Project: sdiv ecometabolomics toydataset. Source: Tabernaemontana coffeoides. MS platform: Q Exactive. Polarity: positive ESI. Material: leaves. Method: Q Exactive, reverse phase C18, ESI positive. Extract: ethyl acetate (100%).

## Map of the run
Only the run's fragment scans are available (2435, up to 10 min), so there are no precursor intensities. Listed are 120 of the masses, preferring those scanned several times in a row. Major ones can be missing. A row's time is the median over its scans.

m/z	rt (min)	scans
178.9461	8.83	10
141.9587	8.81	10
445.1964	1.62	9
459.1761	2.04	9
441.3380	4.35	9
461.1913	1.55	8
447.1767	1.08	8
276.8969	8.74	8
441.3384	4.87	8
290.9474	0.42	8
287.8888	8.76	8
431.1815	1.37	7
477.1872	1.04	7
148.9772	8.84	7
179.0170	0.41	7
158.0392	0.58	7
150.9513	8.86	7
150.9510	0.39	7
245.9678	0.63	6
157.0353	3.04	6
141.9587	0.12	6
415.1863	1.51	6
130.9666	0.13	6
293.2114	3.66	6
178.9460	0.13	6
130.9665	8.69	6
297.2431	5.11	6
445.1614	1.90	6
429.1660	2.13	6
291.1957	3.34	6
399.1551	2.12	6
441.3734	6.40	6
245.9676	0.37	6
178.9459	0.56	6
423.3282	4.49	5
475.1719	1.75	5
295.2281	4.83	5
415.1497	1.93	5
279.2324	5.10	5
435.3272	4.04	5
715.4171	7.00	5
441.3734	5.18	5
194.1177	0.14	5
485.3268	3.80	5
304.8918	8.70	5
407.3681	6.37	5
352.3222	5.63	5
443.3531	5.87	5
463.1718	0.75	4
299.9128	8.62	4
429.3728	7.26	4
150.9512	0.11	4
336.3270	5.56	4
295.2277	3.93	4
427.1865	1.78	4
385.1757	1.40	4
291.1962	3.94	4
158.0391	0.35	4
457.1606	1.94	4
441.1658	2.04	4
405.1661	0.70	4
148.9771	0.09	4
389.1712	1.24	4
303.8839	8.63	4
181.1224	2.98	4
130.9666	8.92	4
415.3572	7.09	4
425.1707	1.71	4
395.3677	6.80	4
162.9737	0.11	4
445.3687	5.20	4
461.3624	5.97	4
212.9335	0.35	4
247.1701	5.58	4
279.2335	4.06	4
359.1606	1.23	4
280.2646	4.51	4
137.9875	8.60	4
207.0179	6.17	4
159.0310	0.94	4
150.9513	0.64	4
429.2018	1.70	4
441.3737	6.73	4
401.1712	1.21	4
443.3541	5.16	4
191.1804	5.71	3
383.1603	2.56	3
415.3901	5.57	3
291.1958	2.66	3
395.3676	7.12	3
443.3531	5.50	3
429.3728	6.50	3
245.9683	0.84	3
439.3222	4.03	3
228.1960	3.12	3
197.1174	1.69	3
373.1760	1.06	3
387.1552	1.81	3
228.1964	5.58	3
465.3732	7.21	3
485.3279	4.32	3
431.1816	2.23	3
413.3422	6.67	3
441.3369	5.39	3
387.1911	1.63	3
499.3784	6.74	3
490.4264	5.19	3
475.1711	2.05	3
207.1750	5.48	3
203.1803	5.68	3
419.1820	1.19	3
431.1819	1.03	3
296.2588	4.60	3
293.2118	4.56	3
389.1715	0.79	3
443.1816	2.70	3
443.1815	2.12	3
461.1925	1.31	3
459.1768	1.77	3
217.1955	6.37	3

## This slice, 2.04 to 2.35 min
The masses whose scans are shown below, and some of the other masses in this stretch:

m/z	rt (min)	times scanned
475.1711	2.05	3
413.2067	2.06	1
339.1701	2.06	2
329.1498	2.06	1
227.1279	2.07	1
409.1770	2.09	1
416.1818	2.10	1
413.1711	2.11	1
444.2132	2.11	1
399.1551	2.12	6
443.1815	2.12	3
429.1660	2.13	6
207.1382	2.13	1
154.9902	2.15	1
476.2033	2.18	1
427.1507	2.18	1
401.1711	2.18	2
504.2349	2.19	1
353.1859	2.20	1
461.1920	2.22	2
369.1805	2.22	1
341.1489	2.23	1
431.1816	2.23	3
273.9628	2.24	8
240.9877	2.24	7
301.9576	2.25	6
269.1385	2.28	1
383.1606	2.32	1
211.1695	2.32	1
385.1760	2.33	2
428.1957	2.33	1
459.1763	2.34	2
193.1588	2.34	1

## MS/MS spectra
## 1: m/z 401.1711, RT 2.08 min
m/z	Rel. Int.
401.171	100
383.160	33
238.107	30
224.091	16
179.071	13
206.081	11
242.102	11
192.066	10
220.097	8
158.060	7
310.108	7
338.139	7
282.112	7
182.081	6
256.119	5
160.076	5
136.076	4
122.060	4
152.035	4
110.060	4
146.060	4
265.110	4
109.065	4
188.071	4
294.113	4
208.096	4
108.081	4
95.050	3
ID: Ion C21H25N2O6+, likely [M+H]+ of C21H24N2O6; structure open. Confidence 0.73.
Peak formulas, by exact mass: 95.050 C6H7O+ | 108.081 C7H10N+ | 109.065 C7H9O+ | 110.060 C6H8NO+ | 122.060 C7H8NO+ | 136.076 C8H10NO+ | 146.060 C9H8NO+ | 152.035 C7H6NO3+ | 158.060 C10H8NO+ | 160.076 C10H10NO+ | 179.071 C10H11O3+ | 182.081 C9H12NO3+ | 188.071 C11H10NO2+ | 192.066 C10H10NO3+ | 206.081 C11H12NO3+ | 220.097 C12H14NO3+ | 224.091 C11H14NO4+ | 238.107 C12H16NO4+ | 242.102 C11H16NO5+ | 256.119 C12H18NO5+ | 265.110 C17H15NO2+• | 294.113 C18H16NO3+ | 310.108 C18H16NO4+ loss of C3H9NO2 | 338.139 C20H20NO4+ loss of CH5NO2 | 383.160 C21H23N2O5+ loss of H2O | 401.171 precursor

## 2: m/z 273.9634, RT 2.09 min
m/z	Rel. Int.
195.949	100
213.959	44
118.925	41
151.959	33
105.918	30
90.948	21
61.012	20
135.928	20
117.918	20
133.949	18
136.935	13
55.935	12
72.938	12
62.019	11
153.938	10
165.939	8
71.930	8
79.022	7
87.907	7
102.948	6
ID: Reads as inorganic or metal-containing ion. Confidence 0.80.

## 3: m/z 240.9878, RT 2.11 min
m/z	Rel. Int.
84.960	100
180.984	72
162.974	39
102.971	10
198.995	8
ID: Reads as inorganic or metal-containing ion. Confidence 0.80.

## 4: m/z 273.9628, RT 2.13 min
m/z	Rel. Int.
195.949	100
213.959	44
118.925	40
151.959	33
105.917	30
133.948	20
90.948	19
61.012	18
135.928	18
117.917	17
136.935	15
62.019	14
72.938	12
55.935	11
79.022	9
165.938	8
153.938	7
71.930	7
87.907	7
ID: Reads as inorganic or metal-containing ion. Confidence 0.80.

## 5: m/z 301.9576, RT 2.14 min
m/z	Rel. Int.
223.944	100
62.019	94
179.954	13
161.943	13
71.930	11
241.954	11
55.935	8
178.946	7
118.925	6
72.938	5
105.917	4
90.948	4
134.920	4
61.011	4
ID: Reads as inorganic or metal-containing ion. Confidence 0.80.

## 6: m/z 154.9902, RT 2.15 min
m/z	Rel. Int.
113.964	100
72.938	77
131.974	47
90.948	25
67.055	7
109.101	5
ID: Reads as inorganic or metal-containing ion. Confidence 0.80.

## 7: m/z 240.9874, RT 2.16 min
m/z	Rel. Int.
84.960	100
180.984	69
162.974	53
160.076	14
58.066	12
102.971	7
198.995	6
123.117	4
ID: Reads as inorganic or metal-containing ion. Confidence 0.80.

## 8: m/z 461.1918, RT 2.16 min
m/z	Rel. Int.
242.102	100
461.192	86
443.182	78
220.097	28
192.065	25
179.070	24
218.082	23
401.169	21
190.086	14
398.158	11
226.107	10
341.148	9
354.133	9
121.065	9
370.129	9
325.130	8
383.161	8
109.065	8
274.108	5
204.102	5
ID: Tentative composition C23H29N2O8+. Confidence 0.78.
Peak formulas, by exact mass: 109.065 C7H9O+ | 121.065 C8H9O+ | 190.086 C11H12NO2+ | 192.065 C10H10NO3+ | 204.102 C12H14NO2+ | 218.082 C12H12NO3+ | 220.097 C12H14NO3+ | 226.107 C11H16NO4+ | 242.102 C11H16NO5+ | 274.108 C15H16NO4+ | 325.130 C16H21O7+ | 370.129 C20H20NO6+ loss of C3H9NO2 | 383.161 C21H23N2O5+ loss of C2H6O3 | 443.182 C23H27N2O7+ loss of H2O | 461.192 precursor

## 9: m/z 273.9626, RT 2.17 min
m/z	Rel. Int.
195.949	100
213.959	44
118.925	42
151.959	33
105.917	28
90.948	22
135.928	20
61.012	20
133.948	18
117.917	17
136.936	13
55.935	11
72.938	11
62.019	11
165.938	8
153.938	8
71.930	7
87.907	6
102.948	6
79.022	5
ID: Reads as inorganic or metal-containing ion. Confidence 0.80.

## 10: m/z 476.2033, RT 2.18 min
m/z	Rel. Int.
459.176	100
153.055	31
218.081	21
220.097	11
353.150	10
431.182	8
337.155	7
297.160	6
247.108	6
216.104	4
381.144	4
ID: Tentative composition C23H30N3O8+. Confidence 0.80.
Peak formulas, by exact mass: 153.055 C8H9O3+ | 216.104 C13H14NO2+ | 218.081 C12H12NO3+ | 220.097 C12H14NO3+ | 247.108 C13H15N2O3+ | 297.160 C18H21N2O2+ | 337.155 C20H21N2O3+ | 353.150 C20H21N2O4+ | 431.182 C22H27N2O7+ loss of CH3NO | 459.176 C23H27N2O8+ loss of NH3

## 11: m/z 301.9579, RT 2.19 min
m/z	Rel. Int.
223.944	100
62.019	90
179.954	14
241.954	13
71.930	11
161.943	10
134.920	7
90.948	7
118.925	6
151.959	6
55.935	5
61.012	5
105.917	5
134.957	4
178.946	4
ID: Reads as inorganic or metal-containing ion. Confidence 0.80.

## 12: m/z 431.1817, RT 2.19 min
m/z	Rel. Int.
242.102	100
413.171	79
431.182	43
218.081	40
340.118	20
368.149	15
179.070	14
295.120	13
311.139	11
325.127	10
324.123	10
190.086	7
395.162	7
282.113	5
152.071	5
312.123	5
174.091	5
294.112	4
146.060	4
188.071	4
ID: Ion C22H27N2O7+, likely [M+H]+ of C22H26N2O7; structure open. Confidence 0.95.
Peak formulas, by exact mass: 146.060 C9H8NO+ | 152.071 C8H10NO2+ | 174.091 C11H12NO+ | 179.070 C10H11O3+ | 188.071 C11H10NO2+ | 190.086 C11H12NO2+ | 218.081 C12H12NO3+ | 242.102 C11H16NO5+ | 282.113 C17H16NO3+ | 294.112 C18H16NO3+ | 295.120 C15H19O6+ | 312.123 C18H18NO4+ | 324.123 C19H18NO4+ | 325.127 C16H21O7+ | 340.118 C19H18NO5+ loss of C3H9NO2 | 368.149 C21H22NO5+ loss of CH5NO2 | 395.162 C22H23N2O5+ loss of 2 H2O | 413.171 C22H25N2O6+ loss of H2O | 431.182 precursor

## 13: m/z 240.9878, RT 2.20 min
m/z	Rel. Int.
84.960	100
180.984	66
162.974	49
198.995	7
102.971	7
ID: Reads as inorganic or metal-containing ion. Confidence 0.80.

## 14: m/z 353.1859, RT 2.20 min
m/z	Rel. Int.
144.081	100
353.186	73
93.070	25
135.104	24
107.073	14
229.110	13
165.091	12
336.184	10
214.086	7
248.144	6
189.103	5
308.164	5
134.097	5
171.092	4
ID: Ion C21H25N2O3+, likely [M+H]+ of C21H24N2O3; structure open. Confidence 0.98.
Peak formulas, by exact mass: 93.070 C7H9+ | 107.073 C7H9N+• | 134.097 C9H12N+ | 135.104 C9H13N+• | 144.081 C10H10N+ | 165.091 C10H13O2+ | 171.092 C11H11N2+ | 189.103 C11H13N2O+ | 214.086 C13H12NO2+ | 229.110 C14H15NO2+• | 248.144 C18H18N+ | 308.164 C20H22NO2+ loss of CH3NO | 353.186 precursor

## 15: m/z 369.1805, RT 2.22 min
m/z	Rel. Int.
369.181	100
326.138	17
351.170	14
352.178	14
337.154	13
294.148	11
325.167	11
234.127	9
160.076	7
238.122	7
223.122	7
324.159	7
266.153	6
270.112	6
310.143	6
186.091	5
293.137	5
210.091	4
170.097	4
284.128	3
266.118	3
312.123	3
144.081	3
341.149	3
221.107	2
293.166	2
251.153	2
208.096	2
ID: Ion C21H25N2O4+, likely [M+H]+ of C21H24N2O4; structure open. Confidence 0.96.
Peak formulas, by exact mass: 144.081 C10H10N+ | 160.076 C10H10NO+ | 170.097 C12H12N+ | 186.091 C12H12NO+ | 208.096 C11H14NO3+ | 210.091 C14H12NO+ | 221.107 C15H13N2+ | 223.122 C15H15N2+ | 234.127 C14H18O3+• | 238.122 C16H16NO+ | 251.153 C14H21NO3+• | 266.118 C17H16NO2+ | 266.153 C15H22O4+• | 270.112 C16H16NO3+ loss of C5H9NO | 284.128 C17H18NO3+ loss of C4H7NO | 293.166 C19H21N2O+ loss of C2H4O3 | 310.143 C19H20NO3+ loss of C2H5NO | 312.123 C18H18NO4+ loss of C3H7N | 324.159 C20H22NO3+ loss of CH3NO | 325.167 C20H23NO3+• | 326.138 C19H20NO4+ loss of C2H5N | 341.149 C19H21N2O4+ loss of C2H4 | 351.170 C21H23N2O3+ loss of H2O | 352.178 C21H24N2O3+• | 369.181 precursor

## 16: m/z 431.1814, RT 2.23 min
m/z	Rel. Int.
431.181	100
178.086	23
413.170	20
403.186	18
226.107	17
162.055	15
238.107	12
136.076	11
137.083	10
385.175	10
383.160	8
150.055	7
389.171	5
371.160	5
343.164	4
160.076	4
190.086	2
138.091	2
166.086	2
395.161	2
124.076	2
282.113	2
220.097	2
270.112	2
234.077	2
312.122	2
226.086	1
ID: Ion formula C22H27N2O7+; adduct and structure open. Confidence 0.94.
Peak formulas, by exact mass: 124.076 C7H10NO+ | 136.076 C8H10NO+ | 137.083 C8H11NO+• | 138.091 C8H12NO+ | 150.055 C8H8NO2+ | 160.076 C10H10NO+ | 162.055 C9H8NO2+ | 166.086 C9H12NO2+ | 178.086 C10H12NO2+ | 190.086 C11H12NO2+ | 220.097 C12H14NO3+ | 226.086 C14H12NO2+ | 226.107 C11H16NO4+ | 234.077 C12H12NO4+ | 238.107 C12H16NO4+ | 282.113 C17H16NO3+ | 371.160 C20H23N2O5+ loss of C2H4O2 | 383.160 C21H23N2O5+ loss of CH4O2 | 385.175 C21H25N2O5+ loss of CH2O2 | 389.171 C20H25N2O6+ loss of C2H2O | 395.161 C22H23N2O5+ loss of 2 H2O | 403.186 C21H27N2O6+ loss of CO | 413.170 C22H25N2O6+ loss of H2O | 431.181 precursor

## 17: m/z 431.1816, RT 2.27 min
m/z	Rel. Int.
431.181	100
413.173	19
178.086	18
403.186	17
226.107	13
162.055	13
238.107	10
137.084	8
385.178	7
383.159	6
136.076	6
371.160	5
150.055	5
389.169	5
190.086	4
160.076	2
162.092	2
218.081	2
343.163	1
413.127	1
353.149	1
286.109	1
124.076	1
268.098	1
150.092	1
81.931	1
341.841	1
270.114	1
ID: Ion C22H27N2O7+, likely [M+H]+ of C22H26N2O7; structure open. Confidence 0.94.
Peak formulas, by exact mass: 124.076 C7H10NO+ | 136.076 C8H10NO+ | 137.084 C8H11NO+• | 150.055 C8H8NO2+ | 150.092 C9H12NO+ | 160.076 C10H10NO+ | 162.055 C9H8NO2+ | 162.092 C10H12NO+ | 178.086 C10H12NO2+ | 190.086 C11H12NO2+ | 218.081 C12H12NO3+ | 226.107 C11H16NO4+ | 238.107 C12H16NO4+ | 268.098 C16H14NO3+ | 270.114 C16H16NO3+ | 286.109 C16H16NO4+ | 371.160 C20H23N2O5+ loss of C2H4O2 | 385.178 C21H25N2O5+ loss of CH2O2 | 403.186 C21H27N2O6+ loss of CO | 413.173 C22H25N2O6+ loss of H2O | 431.181 precursor

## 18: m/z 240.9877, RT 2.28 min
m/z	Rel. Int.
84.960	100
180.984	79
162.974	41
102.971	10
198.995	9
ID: Reads as inorganic or metal-containing ion. This scan alone may not settle the call. Confidence 0.78.

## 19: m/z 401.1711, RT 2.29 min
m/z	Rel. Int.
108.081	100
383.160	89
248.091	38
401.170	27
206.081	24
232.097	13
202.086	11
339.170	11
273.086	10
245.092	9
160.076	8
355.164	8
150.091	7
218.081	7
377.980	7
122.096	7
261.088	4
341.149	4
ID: Ion formula C21H25N2O6+; adduct and structure open. Confidence 0.99.
Peak formulas, by exact mass: 108.081 C7H10N+ | 122.096 C8H12N+ | 150.091 C9H12NO+ | 160.076 C10H10NO+ | 202.086 C12H12NO2+ | 206.081 C11H12NO3+ | 218.081 C12H12NO3+ | 232.097 C13H14NO3+ | 245.092 C13H13N2O3+ | 248.091 C13H14NO4+ | 261.088 C13H13N2O4+ | 341.149 C19H21N2O4+ loss of C2H4O2 | 383.160 C21H23N2O5+ loss of H2O | 401.170 precursor

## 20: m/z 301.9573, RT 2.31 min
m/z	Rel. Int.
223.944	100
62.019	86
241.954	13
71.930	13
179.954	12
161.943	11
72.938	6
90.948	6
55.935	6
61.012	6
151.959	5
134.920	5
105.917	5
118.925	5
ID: Reads as inorganic or metal-containing ion. Confidence 0.80.

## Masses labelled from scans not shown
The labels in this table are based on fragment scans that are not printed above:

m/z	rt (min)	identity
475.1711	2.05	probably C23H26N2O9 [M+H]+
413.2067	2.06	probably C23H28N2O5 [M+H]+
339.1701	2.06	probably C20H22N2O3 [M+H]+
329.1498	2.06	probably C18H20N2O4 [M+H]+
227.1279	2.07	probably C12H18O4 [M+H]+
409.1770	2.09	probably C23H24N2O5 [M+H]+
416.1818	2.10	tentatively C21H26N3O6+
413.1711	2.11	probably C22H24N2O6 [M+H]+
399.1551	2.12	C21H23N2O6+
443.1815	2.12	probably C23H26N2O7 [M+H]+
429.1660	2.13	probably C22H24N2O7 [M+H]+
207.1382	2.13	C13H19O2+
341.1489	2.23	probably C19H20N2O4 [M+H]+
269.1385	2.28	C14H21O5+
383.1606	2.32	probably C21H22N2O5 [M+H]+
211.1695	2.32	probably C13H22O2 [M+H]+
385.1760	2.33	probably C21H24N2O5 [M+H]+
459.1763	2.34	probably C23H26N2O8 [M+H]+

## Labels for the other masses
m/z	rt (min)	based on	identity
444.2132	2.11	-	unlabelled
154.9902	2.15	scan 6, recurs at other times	probably an inorganic or metal-containing ion (perhaps background, or a peak's tail)
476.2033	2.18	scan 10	tentatively C23H30N3O8+
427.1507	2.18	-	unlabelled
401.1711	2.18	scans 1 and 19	probably C21H24N2O6 [M+H]+
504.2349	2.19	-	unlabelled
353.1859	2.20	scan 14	probably C21H24N2O3 [M+H]+
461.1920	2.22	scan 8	tentatively C23H29N2O8+
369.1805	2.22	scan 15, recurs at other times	probably C21H24N2O4 [M+H]+ (perhaps background, or a peak's tail)
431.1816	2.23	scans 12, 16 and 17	probably C22H26N2O7 [M+H]+
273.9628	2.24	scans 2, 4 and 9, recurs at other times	probably an inorganic or metal-containing ion (perhaps background, or a peak's tail)
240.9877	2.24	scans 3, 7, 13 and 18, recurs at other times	probably an inorganic or metal-containing ion (perhaps background, or a peak's tail)
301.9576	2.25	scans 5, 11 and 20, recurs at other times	probably an inorganic or metal-containing ion (perhaps background, or a peak's tail)
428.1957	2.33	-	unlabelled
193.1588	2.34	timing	probably [M+H-H2O]+ of the molecule that gives 211.1695 (C13H22O2)

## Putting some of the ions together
- At 2.32 min, 2 masses probably come from one molecule, C13H22O2: 211.1695 [M+H]+ and 193.1588 [M+H-H2O]+.